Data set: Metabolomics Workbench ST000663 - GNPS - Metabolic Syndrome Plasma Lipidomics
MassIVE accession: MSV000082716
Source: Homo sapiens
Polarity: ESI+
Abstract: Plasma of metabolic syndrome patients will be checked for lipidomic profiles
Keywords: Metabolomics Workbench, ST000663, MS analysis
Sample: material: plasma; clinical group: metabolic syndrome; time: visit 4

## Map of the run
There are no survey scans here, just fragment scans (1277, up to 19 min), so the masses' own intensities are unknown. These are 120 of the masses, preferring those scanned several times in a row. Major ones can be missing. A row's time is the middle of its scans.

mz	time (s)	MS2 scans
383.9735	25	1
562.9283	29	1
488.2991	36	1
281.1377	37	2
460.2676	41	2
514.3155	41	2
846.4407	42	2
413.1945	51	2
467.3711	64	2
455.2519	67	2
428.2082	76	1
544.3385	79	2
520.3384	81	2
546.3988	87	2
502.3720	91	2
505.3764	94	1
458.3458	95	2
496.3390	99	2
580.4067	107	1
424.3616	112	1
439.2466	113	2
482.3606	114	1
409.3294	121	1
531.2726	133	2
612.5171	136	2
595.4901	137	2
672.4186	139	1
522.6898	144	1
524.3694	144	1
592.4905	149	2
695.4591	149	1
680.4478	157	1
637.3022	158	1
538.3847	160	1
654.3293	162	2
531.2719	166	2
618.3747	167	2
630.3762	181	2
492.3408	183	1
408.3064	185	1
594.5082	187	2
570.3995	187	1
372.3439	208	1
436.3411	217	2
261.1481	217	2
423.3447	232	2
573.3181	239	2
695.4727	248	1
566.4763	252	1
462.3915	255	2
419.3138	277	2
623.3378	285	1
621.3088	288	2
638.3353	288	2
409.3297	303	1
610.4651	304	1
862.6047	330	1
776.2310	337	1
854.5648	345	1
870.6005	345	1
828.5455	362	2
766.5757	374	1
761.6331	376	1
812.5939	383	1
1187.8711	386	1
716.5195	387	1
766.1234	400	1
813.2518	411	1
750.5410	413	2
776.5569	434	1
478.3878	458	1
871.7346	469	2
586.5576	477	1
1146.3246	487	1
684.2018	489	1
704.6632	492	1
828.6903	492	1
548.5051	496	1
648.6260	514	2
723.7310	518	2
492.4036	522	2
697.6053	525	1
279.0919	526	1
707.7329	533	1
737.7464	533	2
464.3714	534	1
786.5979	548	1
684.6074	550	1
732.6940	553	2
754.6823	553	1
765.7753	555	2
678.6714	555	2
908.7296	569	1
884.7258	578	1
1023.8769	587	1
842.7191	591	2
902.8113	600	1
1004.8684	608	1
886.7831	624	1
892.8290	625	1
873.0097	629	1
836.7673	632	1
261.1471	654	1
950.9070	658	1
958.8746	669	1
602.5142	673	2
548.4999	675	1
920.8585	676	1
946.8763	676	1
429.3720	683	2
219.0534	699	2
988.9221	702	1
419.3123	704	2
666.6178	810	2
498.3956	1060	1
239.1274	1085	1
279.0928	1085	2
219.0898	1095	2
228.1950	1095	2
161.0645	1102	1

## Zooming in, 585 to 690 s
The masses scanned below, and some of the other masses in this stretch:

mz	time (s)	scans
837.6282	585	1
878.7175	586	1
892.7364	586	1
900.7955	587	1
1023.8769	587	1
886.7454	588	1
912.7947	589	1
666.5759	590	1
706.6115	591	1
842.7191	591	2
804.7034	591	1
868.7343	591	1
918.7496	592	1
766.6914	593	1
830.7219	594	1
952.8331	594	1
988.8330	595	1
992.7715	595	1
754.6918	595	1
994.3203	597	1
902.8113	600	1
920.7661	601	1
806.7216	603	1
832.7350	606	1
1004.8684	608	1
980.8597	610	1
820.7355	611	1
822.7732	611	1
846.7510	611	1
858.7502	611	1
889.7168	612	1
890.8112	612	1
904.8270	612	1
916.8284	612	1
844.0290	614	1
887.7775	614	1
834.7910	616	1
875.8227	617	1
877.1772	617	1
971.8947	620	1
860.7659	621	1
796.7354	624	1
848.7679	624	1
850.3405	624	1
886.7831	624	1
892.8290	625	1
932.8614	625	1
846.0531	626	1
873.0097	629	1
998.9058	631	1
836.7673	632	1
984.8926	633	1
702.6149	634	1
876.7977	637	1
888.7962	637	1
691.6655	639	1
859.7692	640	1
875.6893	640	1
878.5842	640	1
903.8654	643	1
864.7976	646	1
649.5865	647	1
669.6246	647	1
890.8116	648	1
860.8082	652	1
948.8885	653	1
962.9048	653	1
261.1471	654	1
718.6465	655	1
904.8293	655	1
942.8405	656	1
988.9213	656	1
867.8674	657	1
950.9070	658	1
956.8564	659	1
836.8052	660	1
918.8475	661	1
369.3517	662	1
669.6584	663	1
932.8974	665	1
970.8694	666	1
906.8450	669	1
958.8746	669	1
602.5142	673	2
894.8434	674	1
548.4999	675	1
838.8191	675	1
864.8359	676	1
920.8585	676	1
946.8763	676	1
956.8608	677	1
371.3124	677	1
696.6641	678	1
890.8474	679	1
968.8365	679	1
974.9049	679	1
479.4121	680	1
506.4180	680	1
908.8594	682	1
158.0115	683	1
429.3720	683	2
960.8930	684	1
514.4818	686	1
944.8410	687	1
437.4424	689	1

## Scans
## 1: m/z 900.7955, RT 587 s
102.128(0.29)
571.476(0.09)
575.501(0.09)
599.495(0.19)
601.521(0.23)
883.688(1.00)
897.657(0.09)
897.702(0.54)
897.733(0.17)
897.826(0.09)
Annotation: The ion is C57H106NO6+.

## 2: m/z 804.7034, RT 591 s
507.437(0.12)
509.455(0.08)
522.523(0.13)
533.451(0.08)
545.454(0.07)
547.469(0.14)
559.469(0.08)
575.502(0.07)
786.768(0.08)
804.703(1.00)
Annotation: The ion is C50H94NO6+. (p = 0.98). Class: Glycerolipids.
Peak assignments: 804.703: C50H94NO6+ precursor | 575.502: C37H67O4+ | 559.469: C36H63O4+ | 545.454: C35H61O4+ | 522.523: C34H68NO2+ | 509.455: C32H61O4+

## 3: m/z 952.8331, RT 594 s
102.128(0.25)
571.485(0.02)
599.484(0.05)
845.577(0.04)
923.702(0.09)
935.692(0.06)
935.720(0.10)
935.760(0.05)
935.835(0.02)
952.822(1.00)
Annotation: Best ion formula, uncertain: C61H110NO6+.

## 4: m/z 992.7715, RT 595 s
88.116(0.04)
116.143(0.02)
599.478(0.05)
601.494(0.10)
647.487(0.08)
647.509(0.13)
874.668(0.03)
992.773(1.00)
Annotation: The ion is C65H102NO6+. A better scan would help confirm this. (p = 0.96).
Peak assignments: 992.773: C65H102NO6+ precursor | 874.668: C59H88NO4+ | 647.487: C46H63O2+

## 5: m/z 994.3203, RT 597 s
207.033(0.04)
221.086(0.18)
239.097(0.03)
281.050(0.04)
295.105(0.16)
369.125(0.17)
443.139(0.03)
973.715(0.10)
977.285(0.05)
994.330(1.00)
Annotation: Reads as siloxane background ion. (p = 0.95)

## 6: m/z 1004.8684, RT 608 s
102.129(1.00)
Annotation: Best ion formula, uncertain: C65H114NO6+. A better scan would help confirm this. (p = 0.65).
Peak assignments: 102.129: C6H16N+

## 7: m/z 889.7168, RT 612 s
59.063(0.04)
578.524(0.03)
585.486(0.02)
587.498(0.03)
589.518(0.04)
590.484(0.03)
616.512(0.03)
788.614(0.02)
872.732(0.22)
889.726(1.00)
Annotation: Best ion formula, uncertain: C56H98NaO6+. This ion alone may not settle the call.

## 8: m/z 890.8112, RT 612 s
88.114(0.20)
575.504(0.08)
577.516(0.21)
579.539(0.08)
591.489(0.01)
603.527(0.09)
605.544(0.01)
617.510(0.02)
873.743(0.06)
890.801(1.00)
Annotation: The ion is C56H108NO6+. A better scan would help confirm this.

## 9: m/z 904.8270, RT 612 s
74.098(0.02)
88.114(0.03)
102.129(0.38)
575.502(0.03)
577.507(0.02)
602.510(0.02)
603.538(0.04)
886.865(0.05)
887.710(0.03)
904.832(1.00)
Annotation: Best ion formula, uncertain: C57H110NO6+. A better scan would help confirm this. (p = 0.86).
Peak assignments: 904.832: C57H110NO6+ precursor | 603.538: C39H71O4+ | 575.502: C37H67O4+

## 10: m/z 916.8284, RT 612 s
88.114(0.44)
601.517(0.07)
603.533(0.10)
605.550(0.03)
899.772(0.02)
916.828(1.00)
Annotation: Best ion formula, uncertain: C58H110NO6+. A better scan would help confirm this.

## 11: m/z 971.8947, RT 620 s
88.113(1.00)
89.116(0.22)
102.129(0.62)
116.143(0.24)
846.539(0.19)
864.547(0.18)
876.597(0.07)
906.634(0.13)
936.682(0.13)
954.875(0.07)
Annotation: Low-mass fragments fit 116.143 C7H18N+, 102.129 C6H16N+, 88.113 C5H14N+. No formula scored well. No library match.

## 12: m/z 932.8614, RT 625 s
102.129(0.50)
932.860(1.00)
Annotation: The ion is C59H114NO6+. (p = 0.98) Class: Glycerolipids. A better scan would help confirm this.

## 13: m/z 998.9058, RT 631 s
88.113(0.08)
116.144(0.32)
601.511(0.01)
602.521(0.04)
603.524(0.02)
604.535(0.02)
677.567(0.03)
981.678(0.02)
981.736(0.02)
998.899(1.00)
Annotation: Low-mass fragments fit 116.144 C7H18N+, 88.113 C5H14N+. No formula scored well. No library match.

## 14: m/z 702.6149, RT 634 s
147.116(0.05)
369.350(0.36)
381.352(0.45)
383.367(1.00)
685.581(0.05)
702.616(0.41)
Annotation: [M+NH4]+ of C48H76O2; a weak lead is SE 28:1/20:5, CCC=CCC=CCC=CCC=CCC=CCCCC(=O)OC1CCC2(C)C(=CCC3C2CCC2(C)C(C(C)CCC(C)C(C)C)CCC32)C1 or something close to it. (p = 0.55).
Peak assignments: 702.616: C48H80NO2+ precursor | 383.367: C28H47+ | 381.352: C28H45+ | 369.350: C27H45+ | 147.116: C11H15+

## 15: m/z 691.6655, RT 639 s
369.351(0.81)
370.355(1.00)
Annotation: Tentative formulas, best first: C44H87N2O3+ 0.22. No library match.

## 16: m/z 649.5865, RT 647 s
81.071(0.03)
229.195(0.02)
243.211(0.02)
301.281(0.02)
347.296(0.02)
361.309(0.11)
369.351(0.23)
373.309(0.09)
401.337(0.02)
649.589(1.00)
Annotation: A weak lead: CE 18:2, C45H76O2, [M+H]+. (p = 0.65).
Peak assignments: 649.589: C45H77O2+ precursor | 373.309: C25H41O2+ | 369.351: C27H45+ | 361.309: C24H41O2+ | 347.296: C23H39O2+ | 243.211: C18H27+ | 229.195: C17H25+ | 81.071: C6H9+

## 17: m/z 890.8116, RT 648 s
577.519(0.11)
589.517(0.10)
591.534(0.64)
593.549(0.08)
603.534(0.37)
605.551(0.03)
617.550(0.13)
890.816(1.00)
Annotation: triacylglycerol; TG 53:2; C56H104O6; [M+NH4]+.
Peak assignments: 890.816: C56H108NO6+ precursor | 617.550: C40H73O4+ | 605.551: C39H73O4+ | 603.534: C39H71O4+ | 593.549: C38H73O4+ | 591.534: C38H71O4+ | 589.517: C38H69O4+ | 577.519: C37H69O4+

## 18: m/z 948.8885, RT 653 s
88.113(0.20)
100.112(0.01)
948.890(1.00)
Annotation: Best ion formula, uncertain: C60H118NO6+. A better scan would help confirm this.

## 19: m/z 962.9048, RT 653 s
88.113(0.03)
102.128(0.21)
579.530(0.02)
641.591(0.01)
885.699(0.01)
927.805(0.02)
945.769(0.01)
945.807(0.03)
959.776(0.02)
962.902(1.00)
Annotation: Low-mass fragments fit 102.128 C6H16N+, 88.113 C5H14N+. No formula scored well. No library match.

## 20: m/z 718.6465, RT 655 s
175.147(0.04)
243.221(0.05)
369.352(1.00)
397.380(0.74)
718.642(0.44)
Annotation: Lipid: CE 22:4 (C49H80O2, [M+NH4]+).
Peak assignments: 718.642: C49H84NO2+ precursor | 369.352: C27H45+

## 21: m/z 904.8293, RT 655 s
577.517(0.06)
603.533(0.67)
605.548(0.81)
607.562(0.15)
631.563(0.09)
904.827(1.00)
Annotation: [M+NH4]+ of TG 54:2, C57H106O6 (rule-based lipid annotation).
Peak assignments: 904.827: C57H110NO6+ precursor | 631.563: C41H75O4+ | 605.548: C39H73O4+ | 603.533: C39H71O4+ | 577.517: C37H69O4+

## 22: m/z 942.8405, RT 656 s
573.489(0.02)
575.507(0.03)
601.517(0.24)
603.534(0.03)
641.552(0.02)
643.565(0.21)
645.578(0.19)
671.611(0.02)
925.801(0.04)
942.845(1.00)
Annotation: Lipid: TG 57:4 (C60H108O6, [M+NH4]+). Sum composition; the individual chains are not resolved.
Peak assignments: 942.845: C60H112NO6+ precursor | 643.565: C42H75O4+ | 641.552: C42H73O4+ | 603.534: C39H71O4+ | 601.517: C39H69O4+ | 575.507: C37H67O4+ | 573.489: C37H65O4+

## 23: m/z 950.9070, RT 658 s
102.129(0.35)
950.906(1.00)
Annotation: Best ion formula, uncertain: C60H120NO6+. (p = 0.61)

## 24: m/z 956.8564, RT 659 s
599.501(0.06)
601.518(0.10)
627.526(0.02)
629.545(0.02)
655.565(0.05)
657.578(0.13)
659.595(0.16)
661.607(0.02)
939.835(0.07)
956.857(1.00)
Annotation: [M+NH4]+ of TG 58:4, C61H110O6 (rule-based lipid annotation).
Peak assignments: 956.857: C61H114NO6+ precursor | 939.835: C61H111O6+ | 659.595: C43H79O4+ | 655.565: C43H75O4+ | 601.518: C39H69O4+ | 599.501: C39H67O4+

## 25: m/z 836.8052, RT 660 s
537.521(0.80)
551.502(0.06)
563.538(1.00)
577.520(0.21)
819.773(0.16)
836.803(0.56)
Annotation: Best ion formula, uncertain: C53H106NO5+.
Peak assignments: 836.803: C53H106NO5+ precursor | 563.538: C37H71O3+ | 551.502: C35H67O4+ | 537.521: C35H69O3+

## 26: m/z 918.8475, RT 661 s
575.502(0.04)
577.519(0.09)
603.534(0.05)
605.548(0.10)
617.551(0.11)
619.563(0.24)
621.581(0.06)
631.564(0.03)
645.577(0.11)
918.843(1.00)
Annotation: Lipid: TG 55:2 (C58H108O6, [M+NH4]+).
Peak assignments: 918.843: C58H112NO6+ precursor | 631.564: C41H75O4+ | 621.581: C40H77O4+ | 619.563: C40H75O4+ | 617.551: C40H73O4+ | 605.548: C39H73O4+ | 603.534: C39H71O4+ | 577.519: C37H69O4+ | 575.502: C37H67O4+

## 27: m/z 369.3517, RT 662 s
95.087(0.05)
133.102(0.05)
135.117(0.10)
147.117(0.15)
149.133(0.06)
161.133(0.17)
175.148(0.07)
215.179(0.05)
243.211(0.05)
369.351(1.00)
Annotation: The ion is C27H45+. (p = 1.00). Class: Steroids and steroid derivatives.
Peak assignments: 369.351: C27H45+ precursor | 243.211: C18H27+ | 215.179: C16H23+ | 175.148: C13H19+ | 161.133: C12H17+ | 149.133: C11H17+ | 147.117: C11H15+ | 135.117: C10H15+ | 133.102: C10H13+

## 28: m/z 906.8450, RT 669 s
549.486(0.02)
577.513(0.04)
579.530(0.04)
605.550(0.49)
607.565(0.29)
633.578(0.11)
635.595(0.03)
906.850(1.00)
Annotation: triacylglycerol; TG 54:1; C57H108O6; [M+NH4]+.
Peak assignments: 906.850: C57H112NO6+ precursor | 635.595: C41H79O4+ | 607.565: C39H75O4+ | 605.550: C39H73O4+ | 549.486: C35H65O4+

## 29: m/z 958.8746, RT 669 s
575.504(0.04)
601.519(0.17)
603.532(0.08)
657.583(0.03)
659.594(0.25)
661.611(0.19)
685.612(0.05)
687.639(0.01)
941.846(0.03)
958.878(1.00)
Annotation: Lipid: TG 58:3 (C61H112O6, [M+NH4]+).
Peak assignments: 958.878: C61H116NO6+ precursor | 685.612: C45H81O4+ | 661.611: C43H81O4+ | 659.594: C43H79O4+ | 657.583: C43H77O4+ | 603.532: C39H71O4+ | 601.519: C39H69O4+ | 575.504: C37H67O4+

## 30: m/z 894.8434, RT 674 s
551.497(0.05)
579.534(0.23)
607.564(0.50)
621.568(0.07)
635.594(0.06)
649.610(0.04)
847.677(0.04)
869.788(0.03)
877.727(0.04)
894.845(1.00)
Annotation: triacylglycerol; TG 53:0; C56H108O6; [M+NH4]+.
Peak assignments: 894.845: C56H112NO6+ precursor | 649.610: C42H81O4+ | 635.594: C41H79O4+ | 607.564: C39H75O4+ | 579.534: C37H71O4+

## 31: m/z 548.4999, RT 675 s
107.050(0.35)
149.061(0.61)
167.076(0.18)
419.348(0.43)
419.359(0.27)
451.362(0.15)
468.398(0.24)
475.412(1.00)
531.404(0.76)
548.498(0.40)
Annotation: The ion is C35H66NO3+. A better scan would help confirm this.

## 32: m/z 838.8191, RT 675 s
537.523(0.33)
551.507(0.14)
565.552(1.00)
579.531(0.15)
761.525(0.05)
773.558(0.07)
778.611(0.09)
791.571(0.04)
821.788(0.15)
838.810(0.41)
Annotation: The ion is C53H108NO5+. A better scan would help confirm this.

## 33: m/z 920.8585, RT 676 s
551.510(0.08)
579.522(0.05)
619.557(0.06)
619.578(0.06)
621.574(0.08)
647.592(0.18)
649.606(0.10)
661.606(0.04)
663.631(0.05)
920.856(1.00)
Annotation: Precursor ion composition C58H114NO6+; no structure assigned.
Peak assignments: 920.856: C58H114NO6+ precursor | 663.631: C43H83O4+ | 661.606: C42H79NO4+• | 619.557: C39H73NO4+•

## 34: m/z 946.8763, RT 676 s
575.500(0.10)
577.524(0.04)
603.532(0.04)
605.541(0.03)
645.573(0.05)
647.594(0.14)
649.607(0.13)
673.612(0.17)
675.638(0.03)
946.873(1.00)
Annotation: The ion is best explained as C60H116NO6+.
Peak assignments: 946.873: C60H116NO6+ precursor | 673.612: C44H81O4+ | 645.573: C41H75NO4+• | 605.541: C38H71NO4+• | 603.532: C39H71O4+ | 577.524: C37H69O4+

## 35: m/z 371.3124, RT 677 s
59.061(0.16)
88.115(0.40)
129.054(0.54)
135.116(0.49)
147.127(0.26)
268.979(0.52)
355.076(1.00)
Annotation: Best ion formula, uncertain: C22H43O4+. The call may need more than this one scan.

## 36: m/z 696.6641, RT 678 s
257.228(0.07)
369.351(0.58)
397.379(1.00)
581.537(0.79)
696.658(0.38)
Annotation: CE 20:1, C47H82O2, [M+NH4]+; cholesteryl ester by its class-specific fragments.
Peak assignments: 369.351: C27H45+ | 257.228: C19H29+

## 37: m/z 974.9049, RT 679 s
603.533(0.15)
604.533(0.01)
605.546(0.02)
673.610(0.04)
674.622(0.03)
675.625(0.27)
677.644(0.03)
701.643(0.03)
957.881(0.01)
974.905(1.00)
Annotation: Lipid: TG 59:2 (C62H116O6, [M+NH4]+).
Peak assignments: 974.905: C62H120NO6+ precursor | 957.881: C62H117O6+ | 701.643: C46H85O4+ | 677.644: C44H85O4+ | 674.622: C44H82O4+• | 673.610: C44H81O4+ | 604.533: C38H70NO4+ | 603.533: C39H71O4+

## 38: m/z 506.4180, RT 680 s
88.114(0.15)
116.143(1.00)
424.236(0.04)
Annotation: Low-mass fragments fit 116.143 C7H18N+. Tentative formulas, best first: C31H56NO4+ 0.47. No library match.

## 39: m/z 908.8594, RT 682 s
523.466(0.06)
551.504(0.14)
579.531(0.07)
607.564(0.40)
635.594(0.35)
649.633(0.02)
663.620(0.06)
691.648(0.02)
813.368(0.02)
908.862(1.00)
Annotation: Level 3: TG 54:0 | C57H110O6 | [M+NH4]+. Sum composition; the individual chains are not resolved.
Peak assignments: 908.862: C57H114NO6+ precursor | 607.564: C39H75O4+ | 551.504: C35H67O4+

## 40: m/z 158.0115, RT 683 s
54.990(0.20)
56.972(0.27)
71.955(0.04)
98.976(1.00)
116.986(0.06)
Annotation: Reads as inorganic or metal-containing ion. (p = 0.80)

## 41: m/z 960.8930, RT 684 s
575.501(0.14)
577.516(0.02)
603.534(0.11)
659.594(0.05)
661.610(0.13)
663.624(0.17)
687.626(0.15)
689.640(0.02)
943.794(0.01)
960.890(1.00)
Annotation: triacylglycerol; TG 58:2; C61H114O6; [M+NH4]+.
Peak assignments: 960.890: C61H118NO6+ precursor | 687.626: C45H83O4+ | 661.610: C43H81O4+ | 603.534: C39H71O4+ | 577.516: C37H69O4+ | 575.501: C37H67O4+

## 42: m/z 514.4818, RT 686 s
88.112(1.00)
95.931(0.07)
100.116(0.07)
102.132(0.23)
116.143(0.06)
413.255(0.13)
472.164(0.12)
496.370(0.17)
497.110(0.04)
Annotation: Low-mass fragments fit 116.143 C7H18N+, 88.112 C5H14N+. Tentative formulas, best first: C31H64NO4+ 0.31. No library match.

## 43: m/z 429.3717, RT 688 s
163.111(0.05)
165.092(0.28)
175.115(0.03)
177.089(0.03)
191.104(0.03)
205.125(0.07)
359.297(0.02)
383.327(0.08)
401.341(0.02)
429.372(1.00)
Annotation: Best ion formula, uncertain: C29H49O2+. A better scan would help confirm this. (p = 0.75).
Peak assignments: 429.372: C29H49O2+ precursor | 401.341: C27H45O2+ | 359.297: C24H39O2+ | 165.092: C10H13O2+ | 163.111: C11H15O+

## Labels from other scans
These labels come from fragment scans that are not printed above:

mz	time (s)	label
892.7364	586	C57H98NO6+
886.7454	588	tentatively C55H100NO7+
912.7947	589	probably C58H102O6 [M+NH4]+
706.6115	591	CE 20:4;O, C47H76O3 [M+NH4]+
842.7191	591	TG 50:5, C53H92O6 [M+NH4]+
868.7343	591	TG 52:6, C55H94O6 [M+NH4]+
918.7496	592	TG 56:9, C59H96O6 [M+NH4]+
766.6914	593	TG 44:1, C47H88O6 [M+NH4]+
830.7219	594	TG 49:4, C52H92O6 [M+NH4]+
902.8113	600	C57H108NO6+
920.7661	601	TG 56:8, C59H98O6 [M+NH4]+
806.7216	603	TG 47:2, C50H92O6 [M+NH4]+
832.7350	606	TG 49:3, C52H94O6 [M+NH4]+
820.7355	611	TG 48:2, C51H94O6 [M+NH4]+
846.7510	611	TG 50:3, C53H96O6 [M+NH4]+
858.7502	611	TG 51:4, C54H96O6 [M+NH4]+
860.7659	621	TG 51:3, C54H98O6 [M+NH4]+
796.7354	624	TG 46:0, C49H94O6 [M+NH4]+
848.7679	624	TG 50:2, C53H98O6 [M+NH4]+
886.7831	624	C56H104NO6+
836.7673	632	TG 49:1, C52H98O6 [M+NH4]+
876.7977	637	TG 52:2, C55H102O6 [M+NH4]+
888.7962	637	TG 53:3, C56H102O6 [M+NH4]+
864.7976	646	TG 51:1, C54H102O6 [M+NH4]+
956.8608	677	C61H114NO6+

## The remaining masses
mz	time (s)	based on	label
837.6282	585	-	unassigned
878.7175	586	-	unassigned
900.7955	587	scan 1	probably C57H106NO6+
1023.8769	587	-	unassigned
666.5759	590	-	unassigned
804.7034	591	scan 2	C50H94NO6+
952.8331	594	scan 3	tentatively C61H110NO6+
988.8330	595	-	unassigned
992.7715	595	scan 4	probably C65H102NO6+
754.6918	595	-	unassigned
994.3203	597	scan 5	probably a siloxane background ion
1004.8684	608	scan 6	tentatively C65H114NO6+
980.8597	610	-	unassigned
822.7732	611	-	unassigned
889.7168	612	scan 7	tentatively C56H98NaO6+
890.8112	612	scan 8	probably C56H108NO6+
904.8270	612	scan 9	tentatively C57H110NO6+
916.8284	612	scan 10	tentatively C58H110NO6+
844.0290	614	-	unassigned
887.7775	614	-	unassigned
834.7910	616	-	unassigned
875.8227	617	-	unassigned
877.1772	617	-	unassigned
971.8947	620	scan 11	unassigned
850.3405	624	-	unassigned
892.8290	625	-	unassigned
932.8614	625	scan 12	probably C59H114NO6+
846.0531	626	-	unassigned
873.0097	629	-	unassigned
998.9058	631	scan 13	unassigned
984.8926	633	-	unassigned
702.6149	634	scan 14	tentatively SE 28:1/20:5 or an isomer, C48H76O2 [M+NH4]+
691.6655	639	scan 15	unassigned
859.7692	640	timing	probably [M+H]+ of the molecule that gives 876.7977 (TG 52:2)
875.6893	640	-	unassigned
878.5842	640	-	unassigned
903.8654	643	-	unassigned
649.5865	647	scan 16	tentatively CE 18:2, C45H76O2 [M+H]+
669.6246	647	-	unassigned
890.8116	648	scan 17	TG 53:2, C56H104O6 [M+NH4]+
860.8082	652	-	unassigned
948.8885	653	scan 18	tentatively C60H118NO6+
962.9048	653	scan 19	unassigned
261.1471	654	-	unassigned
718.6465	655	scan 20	CE 22:4, C49H80O2 [M+NH4]+
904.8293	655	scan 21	TG 54:2, C57H106O6 [M+NH4]+
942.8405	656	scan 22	TG 57:4, C60H108O6 [M+NH4]+
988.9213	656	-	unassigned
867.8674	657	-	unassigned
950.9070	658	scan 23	tentatively C60H120NO6+
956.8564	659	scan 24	TG 58:4, C61H110O6 [M+NH4]+
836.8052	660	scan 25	tentatively C53H106NO5+
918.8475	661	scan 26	TG 55:2, C58H108O6 [M+NH4]+
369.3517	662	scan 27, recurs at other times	C27H45+ (perhaps background, or a peak's tail)
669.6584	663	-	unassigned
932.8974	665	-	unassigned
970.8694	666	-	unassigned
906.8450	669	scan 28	TG 54:1, C57H108O6 [M+NH4]+
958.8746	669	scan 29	TG 58:3, C61H112O6 [M+NH4]+
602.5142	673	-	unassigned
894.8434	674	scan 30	TG 53:0, C56H108O6 [M+NH4]+
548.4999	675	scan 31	probably C35H66NO3+
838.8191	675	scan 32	probably C53H108NO5+
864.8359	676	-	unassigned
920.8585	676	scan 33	C58H114NO6+
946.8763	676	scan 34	C60H116NO6+
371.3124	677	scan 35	tentatively C22H43O4+
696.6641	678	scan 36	CE 20:1, C47H82O2 [M+NH4]+
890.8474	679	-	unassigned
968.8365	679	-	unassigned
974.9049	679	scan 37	TG 59:2, C62H116O6 [M+NH4]+
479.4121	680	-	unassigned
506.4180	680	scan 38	unassigned
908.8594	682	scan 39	TG 54:0, C57H110O6 [M+NH4]+
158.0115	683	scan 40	probably an inorganic or metal-containing ion
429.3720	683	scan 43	tentatively C29H49O2+
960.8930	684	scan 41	TG 58:2, C61H114O6 [M+NH4]+
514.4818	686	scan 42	unassigned
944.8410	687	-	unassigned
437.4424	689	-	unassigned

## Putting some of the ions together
- At 637 s, 2 masses probably come from one molecule, TG 52:2 (C55H102O6): 876.7977 [M+NH4]+ and 859.7692 [M+H]+.